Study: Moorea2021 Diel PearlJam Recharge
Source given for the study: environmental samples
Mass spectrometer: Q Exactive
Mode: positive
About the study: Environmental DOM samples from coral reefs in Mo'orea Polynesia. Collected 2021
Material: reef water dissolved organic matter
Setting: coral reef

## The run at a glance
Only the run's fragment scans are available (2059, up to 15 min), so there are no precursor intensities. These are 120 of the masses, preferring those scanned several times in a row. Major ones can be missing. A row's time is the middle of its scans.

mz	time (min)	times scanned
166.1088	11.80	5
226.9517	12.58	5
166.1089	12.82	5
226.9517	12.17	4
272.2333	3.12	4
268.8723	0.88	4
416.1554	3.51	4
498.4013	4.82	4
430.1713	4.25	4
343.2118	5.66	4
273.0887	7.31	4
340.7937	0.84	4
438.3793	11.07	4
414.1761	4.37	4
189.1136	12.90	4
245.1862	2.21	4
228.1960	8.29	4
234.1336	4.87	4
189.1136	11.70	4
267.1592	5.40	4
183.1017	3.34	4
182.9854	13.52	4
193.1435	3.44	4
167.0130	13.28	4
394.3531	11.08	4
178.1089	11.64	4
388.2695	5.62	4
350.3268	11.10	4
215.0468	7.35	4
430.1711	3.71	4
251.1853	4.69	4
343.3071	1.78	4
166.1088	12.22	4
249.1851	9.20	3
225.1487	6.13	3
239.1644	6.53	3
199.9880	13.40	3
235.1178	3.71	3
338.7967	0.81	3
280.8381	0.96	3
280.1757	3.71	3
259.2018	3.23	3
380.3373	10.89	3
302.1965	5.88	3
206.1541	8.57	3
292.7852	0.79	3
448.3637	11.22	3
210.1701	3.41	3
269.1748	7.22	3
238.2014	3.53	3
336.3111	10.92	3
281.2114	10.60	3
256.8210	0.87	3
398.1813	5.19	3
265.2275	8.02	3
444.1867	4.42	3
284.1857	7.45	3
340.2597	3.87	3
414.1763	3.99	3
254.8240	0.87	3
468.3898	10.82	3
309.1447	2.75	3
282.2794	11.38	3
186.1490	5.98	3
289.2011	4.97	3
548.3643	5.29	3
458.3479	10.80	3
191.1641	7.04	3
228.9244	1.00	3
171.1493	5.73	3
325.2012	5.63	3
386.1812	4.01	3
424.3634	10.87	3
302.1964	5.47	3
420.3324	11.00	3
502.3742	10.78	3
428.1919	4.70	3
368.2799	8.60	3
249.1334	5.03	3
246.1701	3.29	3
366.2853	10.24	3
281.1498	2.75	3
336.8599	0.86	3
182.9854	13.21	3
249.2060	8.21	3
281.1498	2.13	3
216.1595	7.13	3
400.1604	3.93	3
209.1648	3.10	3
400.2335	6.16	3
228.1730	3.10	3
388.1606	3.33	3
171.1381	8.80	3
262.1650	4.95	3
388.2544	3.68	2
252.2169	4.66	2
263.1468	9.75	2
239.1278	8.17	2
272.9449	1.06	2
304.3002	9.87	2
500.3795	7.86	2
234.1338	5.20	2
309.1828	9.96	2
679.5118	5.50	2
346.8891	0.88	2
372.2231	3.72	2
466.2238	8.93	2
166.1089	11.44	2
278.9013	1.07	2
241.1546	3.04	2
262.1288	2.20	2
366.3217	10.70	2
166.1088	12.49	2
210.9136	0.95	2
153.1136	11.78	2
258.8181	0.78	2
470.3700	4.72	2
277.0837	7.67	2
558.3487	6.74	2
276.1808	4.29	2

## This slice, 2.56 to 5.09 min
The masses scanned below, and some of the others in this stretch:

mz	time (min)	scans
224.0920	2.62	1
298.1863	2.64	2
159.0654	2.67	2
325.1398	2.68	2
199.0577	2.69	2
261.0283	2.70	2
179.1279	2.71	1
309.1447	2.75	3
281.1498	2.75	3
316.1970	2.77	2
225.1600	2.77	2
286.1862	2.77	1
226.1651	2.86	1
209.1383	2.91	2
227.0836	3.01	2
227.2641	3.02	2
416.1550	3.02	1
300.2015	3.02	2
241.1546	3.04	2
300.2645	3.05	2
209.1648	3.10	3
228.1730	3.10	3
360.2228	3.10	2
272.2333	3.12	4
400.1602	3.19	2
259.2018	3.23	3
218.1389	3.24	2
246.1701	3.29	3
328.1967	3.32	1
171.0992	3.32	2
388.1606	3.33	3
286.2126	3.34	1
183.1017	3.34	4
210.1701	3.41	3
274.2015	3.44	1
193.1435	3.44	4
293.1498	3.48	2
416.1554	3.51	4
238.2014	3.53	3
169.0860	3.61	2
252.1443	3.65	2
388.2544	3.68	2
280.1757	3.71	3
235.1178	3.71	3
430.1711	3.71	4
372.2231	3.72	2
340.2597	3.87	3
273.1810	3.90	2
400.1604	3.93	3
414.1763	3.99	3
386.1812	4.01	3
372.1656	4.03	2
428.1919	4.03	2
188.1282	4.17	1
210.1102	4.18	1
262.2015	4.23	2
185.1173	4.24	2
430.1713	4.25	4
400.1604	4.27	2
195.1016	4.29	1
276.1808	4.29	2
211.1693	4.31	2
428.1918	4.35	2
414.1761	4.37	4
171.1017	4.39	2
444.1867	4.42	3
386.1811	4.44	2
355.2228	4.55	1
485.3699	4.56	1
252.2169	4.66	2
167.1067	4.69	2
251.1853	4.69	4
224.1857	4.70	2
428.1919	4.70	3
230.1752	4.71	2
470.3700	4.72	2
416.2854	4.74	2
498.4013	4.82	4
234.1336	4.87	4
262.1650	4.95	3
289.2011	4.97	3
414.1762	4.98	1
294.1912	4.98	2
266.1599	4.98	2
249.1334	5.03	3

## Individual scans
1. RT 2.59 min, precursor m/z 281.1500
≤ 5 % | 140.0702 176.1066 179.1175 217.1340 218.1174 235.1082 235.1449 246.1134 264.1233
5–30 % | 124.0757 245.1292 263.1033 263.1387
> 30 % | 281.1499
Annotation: Tentative composition C14H21N2O4+. Confidence 0.59.
Peaks: 281.1499 precursor; 264.1233 C14H18NO4+ loss of NH3; 263.1387 C14H19N2O3+ loss of H2O; 246.1134 C14H16NO3+ loss of H2O + NH3; 245.1292 C14H17N2O2+ loss of 2 H2O; 235.1449 C13H19N2O2+ loss of CH2O2; 235.1082 C12H15N2O3+ loss of C2H6O; 218.1174 C13H16NO2+ loss of CH5NO2; 217.1340 C13H17N2O+ loss of CH2O2 + H2O; 179.1175 C10H15N2O+; 176.1066 C11H14NO+; 140.0702 C7H10NO2+; 124.0757 C7H10NO+

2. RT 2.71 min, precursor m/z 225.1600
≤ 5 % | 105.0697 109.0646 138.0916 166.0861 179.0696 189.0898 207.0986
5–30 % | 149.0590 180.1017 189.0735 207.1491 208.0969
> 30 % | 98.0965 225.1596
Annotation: Likely formula C12H20N2O2 ([M+H]+, ion C12H21N2O2+). Confidence 0.81.
Peaks: 225.1596 precursor; 207.1491 C12H19N2O+ loss of H2O; 180.1017 C10H14NO2+ loss of C2H7N; 166.0861 C9H12NO2+ loss of C3H9N; 138.0916 C8H12NO+ loss of C4H9NO; 109.0646 C7H9O+; 105.0697 C8H9+; 98.0965 C6H12N+

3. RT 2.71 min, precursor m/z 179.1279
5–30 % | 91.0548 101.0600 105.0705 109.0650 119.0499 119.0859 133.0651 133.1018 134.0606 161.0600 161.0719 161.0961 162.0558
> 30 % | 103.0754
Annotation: Likely formula C8H18O4 ([M+H]+, ion C8H19O4+). Confidence 0.96.
Possible structures for C8H18O4 [M+H]+ (probability): 2-(2-(2-ethoxyethoxy)ethoxy)ethanol, COCCOCCOCCOC 0.13; 3-[3-(2-hydroxyethoxy)propoxy]propan-1-ol, OCCCOCCCOCCO 0.04; other 0.83
Peaks: 109.0650 C7H9O+; 103.0754 C5H11O2+ loss of C3H8O2; 101.0600 C5H9O2+; 91.0548 C7H7+

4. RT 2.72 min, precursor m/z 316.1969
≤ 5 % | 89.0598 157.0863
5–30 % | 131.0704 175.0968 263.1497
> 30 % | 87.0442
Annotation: Tentative composition C12H30NO8+. Confidence 0.66.
Peaks: 263.1497 C12H23O6+ loss of 2 H2O + NH3; 131.0704 C6H11O3+; 87.0442 C4H7O2+

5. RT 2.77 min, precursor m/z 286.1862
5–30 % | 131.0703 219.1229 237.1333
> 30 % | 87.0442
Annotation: Likely formula C11H24O7 ([M+NH4]+, ion C11H28NO7+). Confidence 0.71.
Possible structures for C11H24O7 [M+NH4]+ (probability): COC(O)COCCOCCOCCOCCO 0.15; other 0.85
Peaks: 237.1333 C10H21O6+; 219.1229 C10H19O5+; 131.0703 C6H11O3+; 87.0442 C4H7O2+

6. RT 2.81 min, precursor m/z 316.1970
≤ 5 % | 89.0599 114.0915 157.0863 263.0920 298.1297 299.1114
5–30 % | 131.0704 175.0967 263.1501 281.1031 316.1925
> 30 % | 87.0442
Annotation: Tentative composition C12H30NO8+. Confidence 0.66.
Peaks: 263.1501 C12H23O6+ loss of 2 H2O + NH3; 131.0704 C6H11O3+; 87.0442 C4H7O2+

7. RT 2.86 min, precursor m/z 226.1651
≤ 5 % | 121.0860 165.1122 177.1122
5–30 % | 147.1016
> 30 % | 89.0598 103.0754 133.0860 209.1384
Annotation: Likely COCCOCCOCCOCCO (C9H20O5, [M+NH4]+). Confidence 0.81. Likely class: Organooxygen compounds.
Possible structures for C9H20O5 [M+NH4]+ (probability): COCCOCCOCCOCCO 0.81; other 0.19
Peaks: 209.1384 C9H21O5+ loss of NH3; 165.1122 C7H17O4+ loss of C2H7NO; 147.1016 C7H15O3+ from *CCOCCOCCOC; 133.0860 C6H13O3+; 103.0754 C5H11O2+ from *CCOCCOC; 89.0598 C4H9O2+

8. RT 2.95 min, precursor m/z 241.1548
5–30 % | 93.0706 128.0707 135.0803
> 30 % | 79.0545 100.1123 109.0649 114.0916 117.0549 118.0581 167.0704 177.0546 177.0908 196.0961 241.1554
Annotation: Tentative composition C12H21N2O3+. Confidence 0.68.
Peaks: 241.1554 precursor; 196.0961 C10H14NO3+ loss of C2H7N; 177.0908 C11H13O2+; 167.0704 C9H11O3+ loss of C3H10N2; 135.0803 C9H11O+; 128.0707 C6H10NO2+; 117.0549 C5H9O3+; 114.0916 C6H12NO+; 109.0649 C7H9O+; 100.1123 C6H14N+; 93.0706 C7H9+; 79.0545 C6H7+

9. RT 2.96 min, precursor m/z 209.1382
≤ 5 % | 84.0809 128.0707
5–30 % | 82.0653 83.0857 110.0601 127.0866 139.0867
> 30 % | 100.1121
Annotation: Elutes with scan 7, and the two masses fit one molecule, C9H20O5, as [M+NH4]+ there and [M+H]+ here. That would make the ion C9H21O5+.

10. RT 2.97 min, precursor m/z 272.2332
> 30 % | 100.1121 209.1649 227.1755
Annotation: Tentative composition C14H30N3O2+. A better scan would help confirm this. Confidence 0.73.
Peaks: 227.1755 C12H23N2O2+ loss of C2H7N; 209.1649 C12H21N2O+; 100.1121 C6H14N+

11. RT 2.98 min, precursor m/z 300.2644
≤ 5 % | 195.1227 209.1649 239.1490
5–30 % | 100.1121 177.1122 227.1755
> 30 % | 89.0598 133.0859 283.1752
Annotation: Small ions: 100.1121 C6H14N+, 89.0598 C4H9O2+. No confident formula. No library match.

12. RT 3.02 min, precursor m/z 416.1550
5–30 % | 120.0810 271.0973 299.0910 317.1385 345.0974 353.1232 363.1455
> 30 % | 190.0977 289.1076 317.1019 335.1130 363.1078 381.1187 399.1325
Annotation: The ion is C18H26NO10+. Confidence 1.00.
Peaks: 381.1187 C18H21O9+ loss of H2O + NH3; 363.1078 C18H19O8+ loss of 2 H2O + NH3; 353.1232 C17H21O8+ loss of CH5NO2; 345.0974 C18H17O7+; 335.1130 C17H19O7+; 317.1019 C17H17O6+; 299.0910 C17H15O5+; 289.1076 C16H17O5+; 271.0973 C16H15O4+

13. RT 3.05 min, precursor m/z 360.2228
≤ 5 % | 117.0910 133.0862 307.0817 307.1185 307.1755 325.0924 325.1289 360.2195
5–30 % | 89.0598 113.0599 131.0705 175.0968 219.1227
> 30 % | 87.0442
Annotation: Tentative composition C14H34NO9+. This ion alone may not settle the call. Confidence 0.86.
Peaks: 360.2195 precursor; 307.1755 C14H27O7+ loss of 2 H2O + NH3; 175.0968 C8H15O4+; 133.0862 C6H13O3+; 131.0705 C6H11O3+; 113.0599 C6H9O2+; 89.0598 C4H9O2+; 87.0442 C4H7O2+

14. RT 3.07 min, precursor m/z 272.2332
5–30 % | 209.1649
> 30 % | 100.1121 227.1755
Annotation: Tentative composition C14H30N3O2+. A better scan would help confirm this. Confidence 0.73.
Peaks: 227.1755 C12H23N2O2+ loss of C2H7N; 209.1649 C12H21N2O+; 100.1121 C6H14N+

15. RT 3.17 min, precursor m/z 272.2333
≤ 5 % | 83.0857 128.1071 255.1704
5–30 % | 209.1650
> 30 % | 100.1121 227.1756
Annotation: Tentative composition C14H30N3O2+. A better scan would help confirm this. Confidence 0.73.
Peaks: 227.1756 C12H23N2O2+ loss of C2H7N; 209.1650 C12H21N2O+; 128.1071 C7H14NO+; 100.1121 C6H14N+

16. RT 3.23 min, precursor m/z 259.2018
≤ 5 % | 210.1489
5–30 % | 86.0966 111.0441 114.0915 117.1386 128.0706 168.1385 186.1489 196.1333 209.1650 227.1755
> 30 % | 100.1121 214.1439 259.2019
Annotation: [M+H]+ of C13H26N2O3; a weak lead is 7-(6-aminohexylamino)-7-oxoheptanoic acid, NCCCCCCNC(=O)CCCCCC(=O)O or something close to it. Confidence 0.51. Likely class: Fatty Acyls.
Possible structures for C13H26N2O3 [M+H]+ (probability): 7-(6-aminohexylamino)-7-oxoheptanoic acid, NCCCCCCNC(=O)CCCCCC(=O)O 0.22; other 0.78
Peaks: 259.2019 precursor; 227.1755 C12H23N2O2+ loss of CH4O; 214.1439 C11H20NO3+ loss of C2H7N; 210.1489 C12H20NO2+; 209.1650 C12H21N2O+; 196.1333 C11H18NO2+; 186.1489 C10H20NO2+ loss of C3H7NO; 168.1385 C10H18NO+ loss of C3H9NO2; 128.0706 C6H10NO2+; 117.1386 C6H17N2+; 114.0915 C6H12NO+; 111.0441 C6H7O2+; 100.1121 C6H14N+; 86.0966 C5H12N+

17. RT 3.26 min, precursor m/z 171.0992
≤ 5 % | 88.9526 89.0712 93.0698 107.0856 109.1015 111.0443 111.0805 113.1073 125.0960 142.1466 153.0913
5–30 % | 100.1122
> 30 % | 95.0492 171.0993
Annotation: The ion is C7H16NaO3+. This ion alone may not settle the call.

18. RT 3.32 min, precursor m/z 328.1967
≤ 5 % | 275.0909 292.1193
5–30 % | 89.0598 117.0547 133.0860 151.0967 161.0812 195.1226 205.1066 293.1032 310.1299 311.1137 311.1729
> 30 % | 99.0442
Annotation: Likely formula C13H26O8 ([M+NH4]+, ion C13H30NO8+). Confidence 0.97.
Peaks: 195.1226 C8H19O5+; 161.0812 C7H13O4+; 151.0967 C6H15O4+; 133.0860 C6H13O3+; 117.0547 C5H9O3+; 99.0442 C5H7O2+; 89.0598 C4H9O2+

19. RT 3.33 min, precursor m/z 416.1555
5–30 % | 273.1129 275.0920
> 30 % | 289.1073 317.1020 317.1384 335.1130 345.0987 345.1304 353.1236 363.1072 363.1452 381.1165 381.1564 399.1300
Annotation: Likely formula C18H22O10 ([M+NH4]+, ion C18H26NO10+). Confidence 0.98.
Peaks: 399.1300 C18H23O10+ loss of NH3; 363.1072 C18H19O8+ loss of 2 H2O + NH3; 353.1236 C17H21O8+ loss of CH5NO2; 335.1130 C17H19O7+; 317.1020 C17H17O6+; 289.1073 C16H17O5+; 275.0920 C15H15O5+; 273.1129 C16H17O4+

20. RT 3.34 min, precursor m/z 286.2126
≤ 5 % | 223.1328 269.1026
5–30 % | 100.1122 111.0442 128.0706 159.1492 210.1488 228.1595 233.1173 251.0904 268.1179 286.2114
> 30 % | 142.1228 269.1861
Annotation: Likely formula C14H27N3O3 ([M+H]+, ion C14H28N3O3+). Confidence 0.84.
Peaks: 286.2114 precursor; 269.1861 C14H25N2O3+ loss of NH3; 228.1595 C12H22NO3+ loss of C2H6N2; 210.1488 C12H20NO2+ loss of C2H8N2O; 159.1492 C8H19N2O+; 142.1228 C8H16NO+; 128.0706 C6H10NO2+; 111.0442 C6H7O2+; 100.1122 C6H14N+

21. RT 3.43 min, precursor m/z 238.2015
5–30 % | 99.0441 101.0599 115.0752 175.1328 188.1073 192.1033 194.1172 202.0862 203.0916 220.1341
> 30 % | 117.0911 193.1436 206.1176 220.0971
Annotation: Likely formula C11H24O4 ([M+NH4]+, ion C11H28NO4+). A better scan would help confirm this. Confidence 0.81.
Peaks: 193.1436 C9H21O4+ loss of C2H7N; 175.1328 C9H19O3+; 117.0911 C6H13O2+; 115.0752 C6H11O2+; 101.0599 C5H9O2+; 99.0441 C5H7O2+

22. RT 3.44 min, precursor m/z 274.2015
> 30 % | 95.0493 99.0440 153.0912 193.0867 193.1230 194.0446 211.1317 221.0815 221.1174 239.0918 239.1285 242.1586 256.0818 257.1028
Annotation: Tentative composition C14H28NO4+. A better scan would help confirm this.

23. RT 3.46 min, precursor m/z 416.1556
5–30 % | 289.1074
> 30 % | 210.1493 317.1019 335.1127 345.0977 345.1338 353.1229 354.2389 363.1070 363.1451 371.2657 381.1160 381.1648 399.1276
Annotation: The ion is C18H26NO10+. Confidence 1.00.
Peaks: 363.1070 C18H19O8+ loss of 2 H2O + NH3; 353.1229 C17H21O8+ loss of CH5NO2; 345.0977 C18H17O7+; 335.1127 C17H19O7+; 317.1019 C17H17O6+; 289.1074 C16H17O5+; 210.1493 C12H20NO2+

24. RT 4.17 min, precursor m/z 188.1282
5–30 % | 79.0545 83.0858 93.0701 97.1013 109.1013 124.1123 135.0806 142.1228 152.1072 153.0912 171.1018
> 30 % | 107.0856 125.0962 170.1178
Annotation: [M+H]+ of C9H17NO3; best candidate, uncertain: 9-amino-9-oxononanoic acid, NC(=O)CCCCCCCC(=O)O. Confidence 0.53. Likely class: Fatty Acyls.
Possible structures for C9H17NO3 [M+H]+ (probability): 9-amino-9-oxononanoic acid, NC(=O)CCCCCCCC(=O)O 0.53; 8-amino-7-oxononanoic acid, CC(N)C(=O)CCCCCC(=O)O 0.07; 8-amino-2-methyl-8-oxooctanoic acid, CC(CCCCCC(N)=O)C(=O)O 0.05; other 0.35
Peaks: 171.1018 C9H15O3+ loss of NH3; 170.1178 C9H16NO2+ loss of H2O; 153.0912 C9H13O2+ loss of H2O + NH3; 152.1072 C9H14NO+ loss of 2 H2O; 142.1228 C8H16NO+ loss of CH2O2; 135.0806 C9H11O+ loss of 2 H2O + NH3; 125.0962 C8H13O+ loss of CH5NO2; 124.1123 C8H14N+ loss of CH2O2 + H2O; 109.1013 C8H13+ loss of CH5NO3; 107.0856 C8H11+; 97.1013 C7H13+ loss of C2H5NO3; 93.0701 C7H9+; 83.0858 C6H11+; 79.0545 C6H7+

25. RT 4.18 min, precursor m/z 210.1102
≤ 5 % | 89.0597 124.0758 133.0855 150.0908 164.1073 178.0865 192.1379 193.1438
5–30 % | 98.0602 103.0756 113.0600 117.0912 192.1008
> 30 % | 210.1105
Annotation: Appears at about the same time as scan 24, and the two masses fit one molecule, C9H17NO3, as [M+H]+ there and [M+Na]+ here. The ion is then C9H17NNaO3+.
Peaks: 210.1105 precursor; 150.0908 C9H12NO+; 133.0855 C6H13O3+ loss of C3H4NNa; 124.0758 C7H10NO+; 117.0912 C6H13O2+ loss of C3H4NNaO; 113.0600 C6H9O2+ loss of C3H8NNaO; 103.0756 C5H11O2+; 98.0602 C5H8NO+; 89.0597 C4H9O2+

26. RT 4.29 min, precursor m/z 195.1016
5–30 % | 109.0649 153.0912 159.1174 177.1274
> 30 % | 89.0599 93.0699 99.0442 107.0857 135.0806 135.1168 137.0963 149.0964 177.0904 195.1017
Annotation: The ion is C11H15O3+. May be an in-source fragment. Confidence 0.92.
Peaks: 195.1017 precursor; 177.0904 C11H13O2+ loss of H2O; 153.0912 C9H13O2+ loss of C2H2O; 149.0964 C10H13O+ loss of CH2O2; 137.0963 C9H13O+ loss of C2H2O2; 135.0806 C9H11O+ loss of C2H4O2; 109.0649 C7H9O+ loss of C4H6O2; 107.0857 C8H11+ loss of C3H4O3; 99.0442 C5H7O2+ loss of C6H8O; 93.0699 C7H9+

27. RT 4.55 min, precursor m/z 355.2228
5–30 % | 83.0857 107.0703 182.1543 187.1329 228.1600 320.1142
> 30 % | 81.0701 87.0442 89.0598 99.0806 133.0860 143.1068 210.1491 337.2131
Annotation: Tentative composition C18H31N2O5+. Confidence 0.82.
Peaks: 337.2131 C18H29N2O4+ loss of H2O; 228.1600 C12H22NO3+; 210.1491 C12H20NO2+; 187.1329 C10H19O3+; 182.1543 C11H20NO+; 143.1068 C8H15O2+; 107.0703 C4H11O3+; 99.0806 C6H11O+; 87.0442 C4H7O2+; 83.0857 C6H11+; 81.0701 C6H9+

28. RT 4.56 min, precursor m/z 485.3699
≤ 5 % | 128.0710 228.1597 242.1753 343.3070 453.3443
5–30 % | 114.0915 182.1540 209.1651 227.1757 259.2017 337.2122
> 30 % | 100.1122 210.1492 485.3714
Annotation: Likely formula C25H48N4O5 ([M+H]+, ion C25H49N4O5+). Confidence 0.98. Likely class: Carboxylic acids and derivatives.
Peaks: 485.3714 precursor; 453.3443 C24H45N4O4+ loss of CH4O; 343.3070 C18H39N4O2+; 259.2017 C13H27N2O3+; 242.1753 C13H24NO3+; 228.1597 C12H22NO3+; 227.1757 C12H23N2O2+; 210.1492 C12H20NO2+; 209.1651 C12H21N2O+; 182.1540 C11H20NO+; 128.0710 C6H10NO2+; 114.0915 C6H12NO+; 100.1122 C6H14N+

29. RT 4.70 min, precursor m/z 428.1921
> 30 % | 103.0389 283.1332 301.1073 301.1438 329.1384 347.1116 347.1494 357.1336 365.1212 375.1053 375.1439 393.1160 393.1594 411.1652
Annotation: Likely formula C20H26O9 ([M+NH4]+, ion C20H30NO9+). Confidence 0.97.
Peaks: 411.1652 C20H27O9+ loss of NH3; 375.1439 C20H23O7+ loss of 2 H2O + NH3; 357.1336 C20H21O6+; 347.1494 C19H23O6+; 329.1384 C19H21O5+; 301.1438 C18H21O4+; 301.1073 C17H17O5+; 283.1332 C18H19O3+; 103.0389 C4H7O3+

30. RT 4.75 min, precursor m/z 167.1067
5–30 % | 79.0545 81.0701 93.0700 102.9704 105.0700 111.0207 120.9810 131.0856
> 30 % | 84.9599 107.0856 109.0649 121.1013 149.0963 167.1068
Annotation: The ion is C10H15O2+. May be an in-source fragment. Confidence 1.00.
Peaks: 167.1068 precursor; 149.0963 C10H13O+ loss of H2O; 131.0856 C10H11+ loss of 2 H2O; 121.1013 C9H13+ loss of CH2O2; 109.0649 C7H9O+ loss of C3H6O; 107.0856 C8H11+ loss of C2H4O2; 105.0700 C8H9+ loss of C2H6O2; 93.0700 C7H9+ loss of C3H6O2; 81.0701 C6H9+ loss of C4H6O2; 79.0545 C6H7+ loss of C4H8O2

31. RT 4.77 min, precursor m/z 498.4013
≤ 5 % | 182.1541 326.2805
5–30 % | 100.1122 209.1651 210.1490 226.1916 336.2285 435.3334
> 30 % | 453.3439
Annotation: Tentative composition C25H56NO8+. The call may need more than this one scan. Confidence 0.59.
Possible structures for C25H52O8 [M+NH4]+ (probability): CCCCCCCCCCCOCCOCCOCCOCCOCCOCCOCCO 0.35; other 0.65
Peaks: 453.3439 C23H49O8+ loss of C2H7N; 210.1490 C12H20NO2+; 182.1541 C11H20NO+

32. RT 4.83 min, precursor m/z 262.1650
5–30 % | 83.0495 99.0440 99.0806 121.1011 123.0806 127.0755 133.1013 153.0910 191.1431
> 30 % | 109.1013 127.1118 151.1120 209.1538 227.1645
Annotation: Likely formula C12H20O5 ([M+NH4]+, ion C12H24NO5+). A better scan would help confirm this. Confidence 0.87.
Peaks: 153.0910 C9H13O2+; 151.1120 C10H15O+; 133.1013 C10H13+; 127.1118 C8H15O+; 127.0755 C7H11O2+; 123.0806 C8H11O+; 121.1011 C9H13+; 109.1013 C8H13+; 99.0806 C6H11O+; 99.0440 C5H7O2+; 83.0495 C5H7O+

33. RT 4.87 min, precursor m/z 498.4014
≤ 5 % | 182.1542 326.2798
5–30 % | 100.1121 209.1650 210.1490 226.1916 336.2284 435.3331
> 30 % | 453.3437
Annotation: Tentative composition C25H56NO8+. The call may need more than this one scan. Confidence 0.60.
Possible structures for C25H52O8 [M+NH4]+ (probability): CCCCCCCCCCCOCCOCCOCCOCCOCCOCCOCCO 0.35; other 0.65
Peaks: 453.3437 C23H49O8+ loss of C2H7N; 435.3331 C23H47O7+; 210.1490 C12H20NO2+

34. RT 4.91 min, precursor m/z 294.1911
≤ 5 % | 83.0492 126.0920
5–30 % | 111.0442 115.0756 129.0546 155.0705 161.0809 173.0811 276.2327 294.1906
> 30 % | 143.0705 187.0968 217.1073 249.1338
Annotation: Likely formula C13H24O6 ([M+NH4]+, ion C13H28NO6+). Confidence 0.81.
Peaks: 294.1906 precursor; 249.1338 C11H21O6+ loss of C2H7N; 217.1073 C10H17O5+; 161.0809 C7H13O4+; 155.0705 C8H11O3+; 143.0705 C7H11O3+; 129.0546 C6H9O3+; 115.0756 C6H11O2+; 111.0442 C6H7O2+; 83.0492 C5H7O+

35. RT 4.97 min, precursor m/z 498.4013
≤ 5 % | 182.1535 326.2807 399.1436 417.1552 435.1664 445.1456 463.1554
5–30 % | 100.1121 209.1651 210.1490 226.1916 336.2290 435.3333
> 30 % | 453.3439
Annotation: Tentative composition C25H56NO8+. The call may need more than this one scan. Confidence 0.60.
Possible structures for C25H52O8 [M+NH4]+ (probability): CCCCCCCCCCCOCCOCCOCCOCCOCCOCCOCCO 0.35; other 0.65
Peaks: 453.3439 C23H49O8+ loss of C2H7N; 435.3333 C23H47O7+; 210.1490 C12H20NO2+; 182.1535 C11H20NO+

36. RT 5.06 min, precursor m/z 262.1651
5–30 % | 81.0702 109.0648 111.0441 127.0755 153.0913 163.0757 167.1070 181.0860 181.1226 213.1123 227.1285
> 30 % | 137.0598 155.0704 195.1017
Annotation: Likely formula C12H20O5 ([M+NH4]+, ion C12H24NO5+).

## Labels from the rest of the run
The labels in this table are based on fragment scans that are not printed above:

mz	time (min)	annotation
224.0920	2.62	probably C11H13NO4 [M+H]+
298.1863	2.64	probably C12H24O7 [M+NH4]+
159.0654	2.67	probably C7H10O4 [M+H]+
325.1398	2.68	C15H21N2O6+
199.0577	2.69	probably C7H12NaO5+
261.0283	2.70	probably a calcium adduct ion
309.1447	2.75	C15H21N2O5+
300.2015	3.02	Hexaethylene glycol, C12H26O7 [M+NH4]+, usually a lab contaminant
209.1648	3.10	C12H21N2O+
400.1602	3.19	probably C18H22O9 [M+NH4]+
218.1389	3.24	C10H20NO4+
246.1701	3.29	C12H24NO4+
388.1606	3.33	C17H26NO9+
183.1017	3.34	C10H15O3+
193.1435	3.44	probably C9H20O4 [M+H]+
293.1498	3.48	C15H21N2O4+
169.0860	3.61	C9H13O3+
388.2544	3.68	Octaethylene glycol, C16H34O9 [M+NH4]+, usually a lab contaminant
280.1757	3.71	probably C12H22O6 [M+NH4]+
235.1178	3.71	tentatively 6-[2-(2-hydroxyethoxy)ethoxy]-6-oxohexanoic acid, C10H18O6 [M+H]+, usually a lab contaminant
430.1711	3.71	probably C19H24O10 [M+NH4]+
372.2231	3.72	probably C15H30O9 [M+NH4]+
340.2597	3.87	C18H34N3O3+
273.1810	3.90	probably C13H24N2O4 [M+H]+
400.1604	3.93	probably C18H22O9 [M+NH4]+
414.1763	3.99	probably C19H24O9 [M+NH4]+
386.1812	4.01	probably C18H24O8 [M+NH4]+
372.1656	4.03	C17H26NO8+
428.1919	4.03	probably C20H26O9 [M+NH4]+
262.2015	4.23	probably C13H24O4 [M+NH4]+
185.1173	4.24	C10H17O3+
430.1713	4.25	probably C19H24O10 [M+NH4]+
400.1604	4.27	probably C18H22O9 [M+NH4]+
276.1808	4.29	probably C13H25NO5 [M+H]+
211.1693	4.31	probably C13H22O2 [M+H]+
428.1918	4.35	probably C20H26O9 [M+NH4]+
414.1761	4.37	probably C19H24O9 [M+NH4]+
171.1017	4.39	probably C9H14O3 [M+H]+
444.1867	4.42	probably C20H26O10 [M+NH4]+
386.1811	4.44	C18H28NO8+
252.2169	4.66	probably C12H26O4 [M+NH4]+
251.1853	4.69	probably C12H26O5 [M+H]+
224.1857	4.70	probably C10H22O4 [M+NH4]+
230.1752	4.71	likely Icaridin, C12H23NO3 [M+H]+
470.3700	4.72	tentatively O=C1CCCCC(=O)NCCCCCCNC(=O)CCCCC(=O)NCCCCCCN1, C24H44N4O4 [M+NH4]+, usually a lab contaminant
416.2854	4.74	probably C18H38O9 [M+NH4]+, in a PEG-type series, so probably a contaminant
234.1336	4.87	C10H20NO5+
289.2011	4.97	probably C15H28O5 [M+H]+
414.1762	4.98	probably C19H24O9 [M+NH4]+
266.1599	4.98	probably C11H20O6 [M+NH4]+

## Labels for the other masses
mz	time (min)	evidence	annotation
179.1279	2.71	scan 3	probably C8H18O4 [M+H]+
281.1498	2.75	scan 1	tentatively C14H21N2O4+
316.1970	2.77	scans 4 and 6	tentatively C12H30NO8+
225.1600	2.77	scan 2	probably C12H20N2O2 [M+H]+
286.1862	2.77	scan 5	probably C11H24O7 [M+NH4]+
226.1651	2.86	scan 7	likely COCCOCCOCCOCCO, C9H20O5 [M+NH4]+, usually a lab contaminant
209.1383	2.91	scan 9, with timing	probably [M+H]+ of the molecule that gives 226.1651 (likely COCCOCCOCCOCCO), usually a lab contaminant
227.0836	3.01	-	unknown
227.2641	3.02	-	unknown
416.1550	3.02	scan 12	C18H26NO10+
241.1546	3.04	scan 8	tentatively C12H21N2O3+
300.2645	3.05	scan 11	unknown
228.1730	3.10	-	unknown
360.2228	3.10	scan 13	tentatively C14H34NO9+
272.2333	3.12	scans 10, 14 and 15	tentatively C14H30N3O2+
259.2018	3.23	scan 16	tentatively 7-(6-aminohexylamino)-7-oxoheptanoic acid or an isomer, C13H26N2O3 [M+H]+, usually a lab contaminant
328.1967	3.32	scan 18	probably C13H26O8 [M+NH4]+
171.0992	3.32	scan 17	probably C7H16NaO3+
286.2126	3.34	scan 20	probably C14H27N3O3 [M+H]+
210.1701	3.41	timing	probably [M+NH4]+ of the molecule that gives 193.1435 (C9H20O4)
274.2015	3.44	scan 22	tentatively C14H28NO4+
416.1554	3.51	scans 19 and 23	probably C18H22O10 [M+NH4]+
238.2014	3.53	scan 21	probably C11H24O4 [M+NH4]+
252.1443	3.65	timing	probably [M+NH4]+ of the molecule that gives 235.1178 (C10H18O6), usually a lab contaminant
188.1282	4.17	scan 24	tentatively 9-amino-9-oxononanoic acid, C9H17NO3 [M+H]+
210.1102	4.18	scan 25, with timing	probably [M+Na]+ of the molecule that gives 188.1282 (tentatively 9-amino-9-oxononanoic acid)
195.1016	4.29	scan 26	C11H15O3+
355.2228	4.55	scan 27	tentatively C18H31N2O5+
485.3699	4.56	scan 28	probably C25H48N4O5 [M+H]+
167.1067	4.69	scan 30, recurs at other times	C10H15O2+ (perhaps background, or a peak's tail)
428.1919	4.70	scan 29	probably C20H26O9 [M+NH4]+
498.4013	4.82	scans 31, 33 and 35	tentatively C25H56NO8+
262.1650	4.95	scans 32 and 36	probably C12H20O5 [M+NH4]+
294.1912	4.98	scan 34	probably C13H24O6 [M+NH4]+
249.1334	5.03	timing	probably [M+H]+ of the molecule that gives 266.1599 (C11H20O6)

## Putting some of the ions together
- At 2.86 min, 2 masses probably come from one molecule, likely COCCOCCOCCOCCO (C9H20O5), usually a lab contaminant: 226.1651 [M+NH4]+ and 209.1383 [M+H]+.
- At 3.44 min, 2 masses probably come from one molecule, C9H20O4: 193.1435 [M+H]+ and 210.1701 [M+NH4]+.
- At 3.71 min, 2 masses probably come from one molecule, tentatively 6-[2-(2-hydroxyethoxy)ethoxy]-6-oxohexanoic acid (C10H18O6), usually a lab contaminant: 235.1178 [M+H]+ and 252.1443 [M+NH4]+.
- At 4.17 min, 2 masses probably come from one molecule, tentatively 9-amino-9-oxononanoic acid (C9H17NO3): 188.1282 [M+H]+ and 210.1102 [M+Na]+.
- At 4.98 min, 2 masses probably come from one molecule, C11H20O6: 266.1599 [M+NH4]+ and 249.1334 [M+H]+.